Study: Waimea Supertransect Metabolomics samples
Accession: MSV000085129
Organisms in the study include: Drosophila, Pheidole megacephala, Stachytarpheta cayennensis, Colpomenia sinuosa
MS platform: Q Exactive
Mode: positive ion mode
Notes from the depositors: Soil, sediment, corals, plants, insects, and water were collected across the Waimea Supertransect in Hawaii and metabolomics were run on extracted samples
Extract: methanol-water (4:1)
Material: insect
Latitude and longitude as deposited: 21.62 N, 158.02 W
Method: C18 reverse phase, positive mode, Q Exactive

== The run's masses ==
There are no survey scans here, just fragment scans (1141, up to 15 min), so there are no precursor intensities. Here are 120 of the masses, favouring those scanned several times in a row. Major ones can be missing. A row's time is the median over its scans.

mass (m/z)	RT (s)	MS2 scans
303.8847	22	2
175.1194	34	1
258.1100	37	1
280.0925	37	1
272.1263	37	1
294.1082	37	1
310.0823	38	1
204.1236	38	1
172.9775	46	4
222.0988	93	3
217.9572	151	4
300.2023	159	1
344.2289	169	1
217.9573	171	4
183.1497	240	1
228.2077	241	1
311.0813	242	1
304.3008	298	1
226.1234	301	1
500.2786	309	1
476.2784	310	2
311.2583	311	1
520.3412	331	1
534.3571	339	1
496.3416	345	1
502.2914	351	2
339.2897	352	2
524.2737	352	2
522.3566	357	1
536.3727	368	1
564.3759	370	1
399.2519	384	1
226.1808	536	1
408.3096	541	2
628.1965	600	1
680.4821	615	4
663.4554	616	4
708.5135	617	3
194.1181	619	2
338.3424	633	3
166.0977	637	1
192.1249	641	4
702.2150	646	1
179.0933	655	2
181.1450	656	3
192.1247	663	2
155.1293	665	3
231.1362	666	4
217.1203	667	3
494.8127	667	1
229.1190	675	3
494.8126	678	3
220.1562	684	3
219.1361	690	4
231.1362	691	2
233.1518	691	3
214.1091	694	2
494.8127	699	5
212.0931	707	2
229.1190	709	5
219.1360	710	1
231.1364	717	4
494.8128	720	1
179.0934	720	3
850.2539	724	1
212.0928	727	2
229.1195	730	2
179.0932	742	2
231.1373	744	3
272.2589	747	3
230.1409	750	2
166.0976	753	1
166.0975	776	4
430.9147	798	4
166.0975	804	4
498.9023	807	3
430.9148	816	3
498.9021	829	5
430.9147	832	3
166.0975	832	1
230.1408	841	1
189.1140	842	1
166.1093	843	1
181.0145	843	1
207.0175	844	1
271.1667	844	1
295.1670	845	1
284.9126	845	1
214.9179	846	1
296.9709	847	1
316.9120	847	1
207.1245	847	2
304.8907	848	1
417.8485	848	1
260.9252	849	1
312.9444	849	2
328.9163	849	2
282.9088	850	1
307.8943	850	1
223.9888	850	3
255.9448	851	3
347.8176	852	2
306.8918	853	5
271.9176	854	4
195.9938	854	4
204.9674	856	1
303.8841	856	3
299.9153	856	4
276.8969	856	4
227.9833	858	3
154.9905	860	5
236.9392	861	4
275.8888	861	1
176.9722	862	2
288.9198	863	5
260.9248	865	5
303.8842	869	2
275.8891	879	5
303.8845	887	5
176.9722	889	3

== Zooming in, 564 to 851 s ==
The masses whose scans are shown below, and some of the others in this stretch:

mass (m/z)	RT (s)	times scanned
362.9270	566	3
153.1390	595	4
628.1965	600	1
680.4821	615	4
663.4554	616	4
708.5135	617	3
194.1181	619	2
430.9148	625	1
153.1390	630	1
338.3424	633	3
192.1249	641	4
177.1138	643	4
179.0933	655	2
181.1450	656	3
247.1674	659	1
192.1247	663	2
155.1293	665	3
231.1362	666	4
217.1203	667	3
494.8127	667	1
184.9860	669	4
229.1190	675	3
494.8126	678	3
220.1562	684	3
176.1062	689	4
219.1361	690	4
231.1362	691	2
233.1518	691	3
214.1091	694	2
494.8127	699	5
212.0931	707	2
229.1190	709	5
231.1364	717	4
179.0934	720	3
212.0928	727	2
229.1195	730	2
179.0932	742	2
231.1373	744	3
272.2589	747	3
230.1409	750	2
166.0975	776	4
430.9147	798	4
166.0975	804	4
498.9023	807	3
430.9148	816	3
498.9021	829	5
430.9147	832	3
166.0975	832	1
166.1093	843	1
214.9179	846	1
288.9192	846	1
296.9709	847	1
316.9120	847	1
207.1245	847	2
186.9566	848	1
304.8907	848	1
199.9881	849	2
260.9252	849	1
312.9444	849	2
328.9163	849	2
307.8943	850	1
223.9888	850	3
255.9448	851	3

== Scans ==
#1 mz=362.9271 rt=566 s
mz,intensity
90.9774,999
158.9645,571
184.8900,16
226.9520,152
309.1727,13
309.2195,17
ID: Reads as salt cluster ion.

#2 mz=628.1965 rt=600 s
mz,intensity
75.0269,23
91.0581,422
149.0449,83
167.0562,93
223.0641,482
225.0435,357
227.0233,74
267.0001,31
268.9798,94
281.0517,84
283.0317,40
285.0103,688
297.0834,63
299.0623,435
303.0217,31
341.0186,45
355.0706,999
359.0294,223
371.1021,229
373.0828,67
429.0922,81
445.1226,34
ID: Reads as siloxane background ion.

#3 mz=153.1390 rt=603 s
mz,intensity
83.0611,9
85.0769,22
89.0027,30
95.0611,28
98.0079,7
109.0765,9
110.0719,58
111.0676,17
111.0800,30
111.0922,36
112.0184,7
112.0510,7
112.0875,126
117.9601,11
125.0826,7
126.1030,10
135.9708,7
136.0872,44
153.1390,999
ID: The ion is C9H17N2+. A better scan would help confirm this.

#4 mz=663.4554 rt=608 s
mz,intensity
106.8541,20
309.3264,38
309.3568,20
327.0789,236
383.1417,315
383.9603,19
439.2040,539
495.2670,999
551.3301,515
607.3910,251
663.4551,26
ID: [M+H]+ of Tris(2,4-di-tert-butylphenyl)phosphate (C42H63O4P); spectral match. CC(C)(C)c1ccc(OP(=O)(Oc2ccc(C(C)(C)C)cc2C(C)(C)C)Oc2ccc(C(C)(C)C)cc2C(C)(C)C)c(C(C)(C)C)c1. Class: Organic acids and derivatives > Organic phosphoric acids and derivatives.
Peak formulas, by exact mass:
383.1417 C22H24O4P+
439.2040 C26H32O4P+
495.2670 C30H40O4P+
551.3301 C34H48O4P+
663.4551 precursor

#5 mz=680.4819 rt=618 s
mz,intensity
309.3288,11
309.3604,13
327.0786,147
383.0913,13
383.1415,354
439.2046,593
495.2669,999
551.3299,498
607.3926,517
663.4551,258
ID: Comes out with scan 4, and the two masses fit one molecule, C42H63O4P, as [M+H]+ there and [M+NH4]+ here. Likely Tris(2,4-di-tert-butylphenyl)phosphate, CC(C)(C)c1ccc(OP(=O)(Oc2ccc(C(C)(C)C)cc2C(C)(C)C)Oc2ccc(C(C)(C)C)cc2C(C)(C)C)c(C(C)(C)C)c1 (C42H63O4P, [M+NH4]+). Likely class: Organic phosphoric acids and derivatives.
Possible structures for C42H63O4P [M+NH4]+ (probability):
84% Tris(2,4-di-tert-butylphenyl)phosphate, CC(C)(C)c1ccc(OP(=O)(Oc2ccc(C(C)(C)C)cc2C(C)(C)C)Oc2ccc(C(C)(C)C)cc2C(C)(C)C)c(C(C)(C)C)c1
16% something else
Peak formulas, by exact mass:
327.0786 C18H16O4P+
383.1415 C22H24O4P+
439.2046 C26H32O4P+
495.2669 C30H40O4P+
551.3299 C34H48O4P+
607.3926 C38H56O4P+ (loss of C4H11N)
663.4551 C42H64O4P+ (loss of NH3)

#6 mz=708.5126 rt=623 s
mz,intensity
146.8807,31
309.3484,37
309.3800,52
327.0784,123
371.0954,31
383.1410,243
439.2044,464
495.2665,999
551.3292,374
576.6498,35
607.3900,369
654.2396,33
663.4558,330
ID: Neutral losses: C2H7N to 663.4558. Tentative formulas, best first: C46H66N3O3+, score 0.09.

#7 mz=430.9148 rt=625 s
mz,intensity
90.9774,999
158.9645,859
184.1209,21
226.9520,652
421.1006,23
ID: Reads as salt cluster ion.

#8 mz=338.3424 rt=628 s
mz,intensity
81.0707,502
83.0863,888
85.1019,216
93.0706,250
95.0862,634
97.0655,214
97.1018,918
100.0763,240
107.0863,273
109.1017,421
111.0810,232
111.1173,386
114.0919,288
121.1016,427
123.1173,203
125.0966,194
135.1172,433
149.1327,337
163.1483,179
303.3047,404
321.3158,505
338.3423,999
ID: Likely formula C22H43NO ([M+H]+, ion C22H44NO+). Likely class: Fatty Acyls.
Peak formulas, by exact mass:
81.0707 C6H9+
83.0863 C6H11+
85.1019 C6H13+
93.0706 C7H9+
95.0862 C7H11+
97.0655 C6H9O+
97.1018 C7H13+
100.0763 C5H10NO+
107.0863 C8H11+
109.1017 C8H13+
111.0810 C7H11O+
111.1173 C8H15+
114.0919 C6H12NO+
121.1016 C9H13+
123.1173 C9H15+
125.0966 C8H13O+
135.1172 C10H15+
149.1327 C11H17+
163.1483 C12H19+
321.3158 C22H41O+ (loss of NH3)
338.3423 precursor

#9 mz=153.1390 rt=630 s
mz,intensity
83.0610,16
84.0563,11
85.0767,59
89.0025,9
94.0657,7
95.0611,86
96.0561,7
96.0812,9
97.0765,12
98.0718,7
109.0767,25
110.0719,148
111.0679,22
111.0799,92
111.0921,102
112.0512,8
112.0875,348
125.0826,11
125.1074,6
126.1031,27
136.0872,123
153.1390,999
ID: The ion is C9H17N2+. A better scan would help confirm this.

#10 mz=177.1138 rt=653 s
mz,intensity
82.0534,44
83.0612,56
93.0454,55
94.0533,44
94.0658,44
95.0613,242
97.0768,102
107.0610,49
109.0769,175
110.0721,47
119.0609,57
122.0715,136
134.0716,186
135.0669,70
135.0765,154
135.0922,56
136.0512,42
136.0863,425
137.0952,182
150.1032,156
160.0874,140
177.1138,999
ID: The ion is C9H13N4+.
Peak formulas, by exact mass:
83.0612 C4H7N2+ (loss of C5H6N2)
93.0454 C5H5N2+ (loss of C4H8N2)
94.0533 C5H6N2+•
94.0658 C6H8N+ (loss of C3H5N3)
95.0613 C5H7N2+ (loss of C4H6N2)
97.0768 C5H9N2+ (loss of C4H4N2)
107.0610 C6H7N2+ (loss of C3H6N2)
109.0769 C6H9N2+ (loss of C3H4N2)
110.0721 C5H8N3+ (loss of C4H5N)
119.0609 C7H7N2+ (loss of C2H6N2)
122.0715 C6H8N3+ (loss of C3H5N)
134.0716 C7H8N3+ (loss of C2H5N)
135.0669 C6H7N4+ (loss of C3H6)
135.0922 C8H11N2+ (loss of CH2N2)
137.0952 C7H11N3+•
150.1032 C8H12N3+ (loss of HCN)
160.0874 C9H10N3+ (loss of NH3)
177.1138 precursor

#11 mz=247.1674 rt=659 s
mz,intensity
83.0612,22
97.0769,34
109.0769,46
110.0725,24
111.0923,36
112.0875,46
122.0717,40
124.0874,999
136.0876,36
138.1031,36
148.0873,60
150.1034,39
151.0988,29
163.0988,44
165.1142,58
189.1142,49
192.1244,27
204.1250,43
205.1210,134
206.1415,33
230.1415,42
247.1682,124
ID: The ion is C12H19N6+.
Peak formulas, by exact mass:
109.0769 C6H9N2+
112.0875 C5H10N3+
122.0717 C6H8N3+
124.0874 C6H10N3+
148.0873 C8H10N3+ (loss of C4H9N3)
163.0988 C8H11N4+ (loss of C4H8N2)
165.1142 C8H13N4+ (loss of C4H6N2)
189.1142 C10H13N4+ (loss of C2H6N2)
204.1250 C10H14N5+ (loss of C2H5N)
205.1210 C9H13N6+ (loss of C3H6)
230.1415 C12H16N5+ (loss of NH3)
247.1682 precursor

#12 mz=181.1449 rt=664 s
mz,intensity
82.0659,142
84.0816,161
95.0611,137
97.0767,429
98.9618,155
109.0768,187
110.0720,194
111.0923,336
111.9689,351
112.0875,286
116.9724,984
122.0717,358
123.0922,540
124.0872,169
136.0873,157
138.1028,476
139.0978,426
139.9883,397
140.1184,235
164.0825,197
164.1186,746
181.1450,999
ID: Ion formula probably C9H17N4+.
Peak formulas, by exact mass:
82.0659 C5H8N+ (loss of C4H9N3)
84.0816 C5H10N+ (loss of C4H7N3)
95.0611 C5H7N2+ (loss of C4H10N2)
97.0767 C5H9N2+ (loss of C4H8N2)
109.0768 C6H9N2+ (loss of C3H8N2)
110.0720 C5H8N3+ (loss of C4H9N)
111.0923 C6H11N2+ (loss of C3H6N2)
112.0875 C5H10N3+ (loss of C4H7N)
122.0717 C6H8N3+ (loss of C3H9N)
123.0922 C7H11N2+ (loss of C2H6N2)
124.0872 C6H10N3+ (loss of C3H7N)
136.0873 C7H10N3+ (loss of C2H7N)
138.1028 C7H12N3+ (loss of C2H5N)
139.0978 C6H11N4+ (loss of C3H6)
140.1184 C7H14N3+ (loss of C2H3N)
164.1186 C9H14N3+ (loss of NH3)
181.1450 precursor

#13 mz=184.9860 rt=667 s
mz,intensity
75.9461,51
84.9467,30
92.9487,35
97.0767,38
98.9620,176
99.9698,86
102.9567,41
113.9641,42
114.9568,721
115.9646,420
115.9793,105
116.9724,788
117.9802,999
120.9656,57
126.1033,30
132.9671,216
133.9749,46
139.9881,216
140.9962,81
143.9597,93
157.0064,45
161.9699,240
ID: Reads as inorganic or metal-containing ion.

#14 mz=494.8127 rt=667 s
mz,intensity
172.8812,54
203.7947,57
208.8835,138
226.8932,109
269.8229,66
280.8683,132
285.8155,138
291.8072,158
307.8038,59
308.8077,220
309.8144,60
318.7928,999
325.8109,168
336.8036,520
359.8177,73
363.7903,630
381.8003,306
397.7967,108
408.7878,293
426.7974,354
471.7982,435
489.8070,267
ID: Reads as inorganic or metal-containing ion.

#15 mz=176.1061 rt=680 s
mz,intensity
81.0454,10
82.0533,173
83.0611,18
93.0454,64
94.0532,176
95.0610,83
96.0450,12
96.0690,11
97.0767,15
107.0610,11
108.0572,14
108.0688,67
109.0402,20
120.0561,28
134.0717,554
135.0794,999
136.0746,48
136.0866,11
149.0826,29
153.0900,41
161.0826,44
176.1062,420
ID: Small ions: 134.0717 C7H8N3+.

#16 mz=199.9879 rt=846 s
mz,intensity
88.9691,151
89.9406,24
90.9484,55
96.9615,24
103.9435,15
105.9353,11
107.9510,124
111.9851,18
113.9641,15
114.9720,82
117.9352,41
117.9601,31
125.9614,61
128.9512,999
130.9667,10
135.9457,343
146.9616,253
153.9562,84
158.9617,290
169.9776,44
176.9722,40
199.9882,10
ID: Reads as inorganic or metal-containing ion.

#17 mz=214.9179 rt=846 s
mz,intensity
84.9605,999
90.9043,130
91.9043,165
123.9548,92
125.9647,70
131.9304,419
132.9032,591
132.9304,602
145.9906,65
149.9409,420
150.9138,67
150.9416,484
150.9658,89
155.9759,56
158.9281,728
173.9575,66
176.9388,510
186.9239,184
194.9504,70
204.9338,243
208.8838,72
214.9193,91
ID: Reads as inorganic or metal-containing ion.

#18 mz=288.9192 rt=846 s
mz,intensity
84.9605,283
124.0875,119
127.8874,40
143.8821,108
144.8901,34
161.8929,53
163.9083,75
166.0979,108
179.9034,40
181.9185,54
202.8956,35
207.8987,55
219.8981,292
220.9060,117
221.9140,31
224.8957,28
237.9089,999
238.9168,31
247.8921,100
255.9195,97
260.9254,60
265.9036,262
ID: Reads as inorganic or metal-containing ion.

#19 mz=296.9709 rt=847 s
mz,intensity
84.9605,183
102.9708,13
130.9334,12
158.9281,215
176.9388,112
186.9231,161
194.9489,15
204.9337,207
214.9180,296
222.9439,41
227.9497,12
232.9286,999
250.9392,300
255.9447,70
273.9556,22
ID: Reads as inorganic or metal-containing ion.

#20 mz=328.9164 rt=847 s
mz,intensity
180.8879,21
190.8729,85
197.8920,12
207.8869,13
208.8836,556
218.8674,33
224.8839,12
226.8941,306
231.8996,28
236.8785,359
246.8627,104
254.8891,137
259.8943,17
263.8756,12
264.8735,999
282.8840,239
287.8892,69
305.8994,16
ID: Reads as inorganic or metal-containing ion.

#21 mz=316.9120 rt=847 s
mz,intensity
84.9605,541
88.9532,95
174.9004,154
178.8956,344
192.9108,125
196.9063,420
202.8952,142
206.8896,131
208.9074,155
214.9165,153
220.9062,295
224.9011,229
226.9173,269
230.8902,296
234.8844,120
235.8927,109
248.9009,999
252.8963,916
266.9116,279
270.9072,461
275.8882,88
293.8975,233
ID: Reads as inorganic or metal-containing ion.

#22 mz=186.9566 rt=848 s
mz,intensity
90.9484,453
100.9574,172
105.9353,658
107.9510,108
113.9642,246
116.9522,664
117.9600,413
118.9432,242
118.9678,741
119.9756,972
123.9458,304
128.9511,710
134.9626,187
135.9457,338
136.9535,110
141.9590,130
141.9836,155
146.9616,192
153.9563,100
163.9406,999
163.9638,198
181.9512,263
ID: Reads as inorganic or metal-containing ion.

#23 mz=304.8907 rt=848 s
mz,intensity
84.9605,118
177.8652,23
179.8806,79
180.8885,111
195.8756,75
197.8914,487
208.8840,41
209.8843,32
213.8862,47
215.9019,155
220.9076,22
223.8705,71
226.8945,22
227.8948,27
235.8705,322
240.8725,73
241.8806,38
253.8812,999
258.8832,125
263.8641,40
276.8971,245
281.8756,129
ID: Reads as inorganic or metal-containing ion.

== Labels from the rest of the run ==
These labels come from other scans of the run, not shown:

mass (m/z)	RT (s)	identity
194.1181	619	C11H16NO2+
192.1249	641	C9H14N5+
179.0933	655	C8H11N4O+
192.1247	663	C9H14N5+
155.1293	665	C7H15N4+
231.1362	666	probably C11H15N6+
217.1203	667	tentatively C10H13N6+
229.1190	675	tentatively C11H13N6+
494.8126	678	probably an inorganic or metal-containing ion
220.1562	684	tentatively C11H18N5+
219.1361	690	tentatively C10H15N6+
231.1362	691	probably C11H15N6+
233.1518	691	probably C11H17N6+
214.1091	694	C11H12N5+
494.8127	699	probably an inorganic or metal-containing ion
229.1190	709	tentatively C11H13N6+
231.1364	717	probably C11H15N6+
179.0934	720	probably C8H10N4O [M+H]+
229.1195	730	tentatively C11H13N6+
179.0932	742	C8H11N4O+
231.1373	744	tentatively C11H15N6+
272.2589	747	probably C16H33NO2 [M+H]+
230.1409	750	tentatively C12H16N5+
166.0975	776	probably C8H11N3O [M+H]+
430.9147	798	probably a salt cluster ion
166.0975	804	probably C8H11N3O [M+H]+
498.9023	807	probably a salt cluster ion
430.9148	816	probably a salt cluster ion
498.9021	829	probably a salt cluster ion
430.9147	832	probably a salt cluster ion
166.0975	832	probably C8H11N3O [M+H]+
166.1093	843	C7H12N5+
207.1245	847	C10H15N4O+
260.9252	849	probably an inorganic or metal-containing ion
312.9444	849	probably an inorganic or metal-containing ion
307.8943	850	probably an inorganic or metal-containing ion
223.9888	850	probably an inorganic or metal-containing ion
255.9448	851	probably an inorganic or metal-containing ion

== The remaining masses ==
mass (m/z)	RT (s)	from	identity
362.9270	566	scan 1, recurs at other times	probably a salt cluster ion (perhaps background, or a peak's tail)
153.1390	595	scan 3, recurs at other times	probably C9H17N2+ (perhaps background, or a peak's tail)
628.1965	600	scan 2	probably a siloxane background ion
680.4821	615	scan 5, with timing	probably [M+NH4]+ of the molecule that gives 663.4554 (putatively Tris(2,4-di-tert-butylphenyl)phosphate), usually a lab contaminant
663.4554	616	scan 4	putatively Tris(2,4-di-tert-butylphenyl)phosphate, C42H63O4P [M+H]+, usually a lab contaminant
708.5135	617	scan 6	unlabelled
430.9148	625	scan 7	probably a salt cluster ion
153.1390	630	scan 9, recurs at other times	probably C9H17N2+ (perhaps background, or a peak's tail)
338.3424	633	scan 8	probably C22H43NO [M+H]+
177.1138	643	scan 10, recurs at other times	C9H13N4+ (perhaps background, or a peak's tail)
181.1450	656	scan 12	tentatively C9H17N4+
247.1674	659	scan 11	C12H19N6+
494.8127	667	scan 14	probably an inorganic or metal-containing ion
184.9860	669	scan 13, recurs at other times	probably an inorganic or metal-containing ion (perhaps background, or a peak's tail)
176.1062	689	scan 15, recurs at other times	unlabelled (perhaps background, or a peak's tail)
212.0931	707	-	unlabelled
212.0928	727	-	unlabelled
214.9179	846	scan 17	probably an inorganic or metal-containing ion
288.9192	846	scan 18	probably an inorganic or metal-containing ion
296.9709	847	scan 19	probably an inorganic or metal-containing ion
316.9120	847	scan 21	probably an inorganic or metal-containing ion
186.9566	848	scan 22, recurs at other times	probably an inorganic or metal-containing ion (perhaps background, or a peak's tail)
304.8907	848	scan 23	probably an inorganic or metal-containing ion
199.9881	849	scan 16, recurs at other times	probably an inorganic or metal-containing ion (perhaps background, or a peak's tail)
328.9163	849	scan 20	probably an inorganic or metal-containing ion

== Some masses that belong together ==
- At 616 s, 2 masses probably come from one molecule, putatively Tris(2,4-di-tert-butylphenyl)phosphate (C42H63O4P), usually a lab contaminant: 663.4554 [M+H]+ and 680.4821 [M+NH4]+.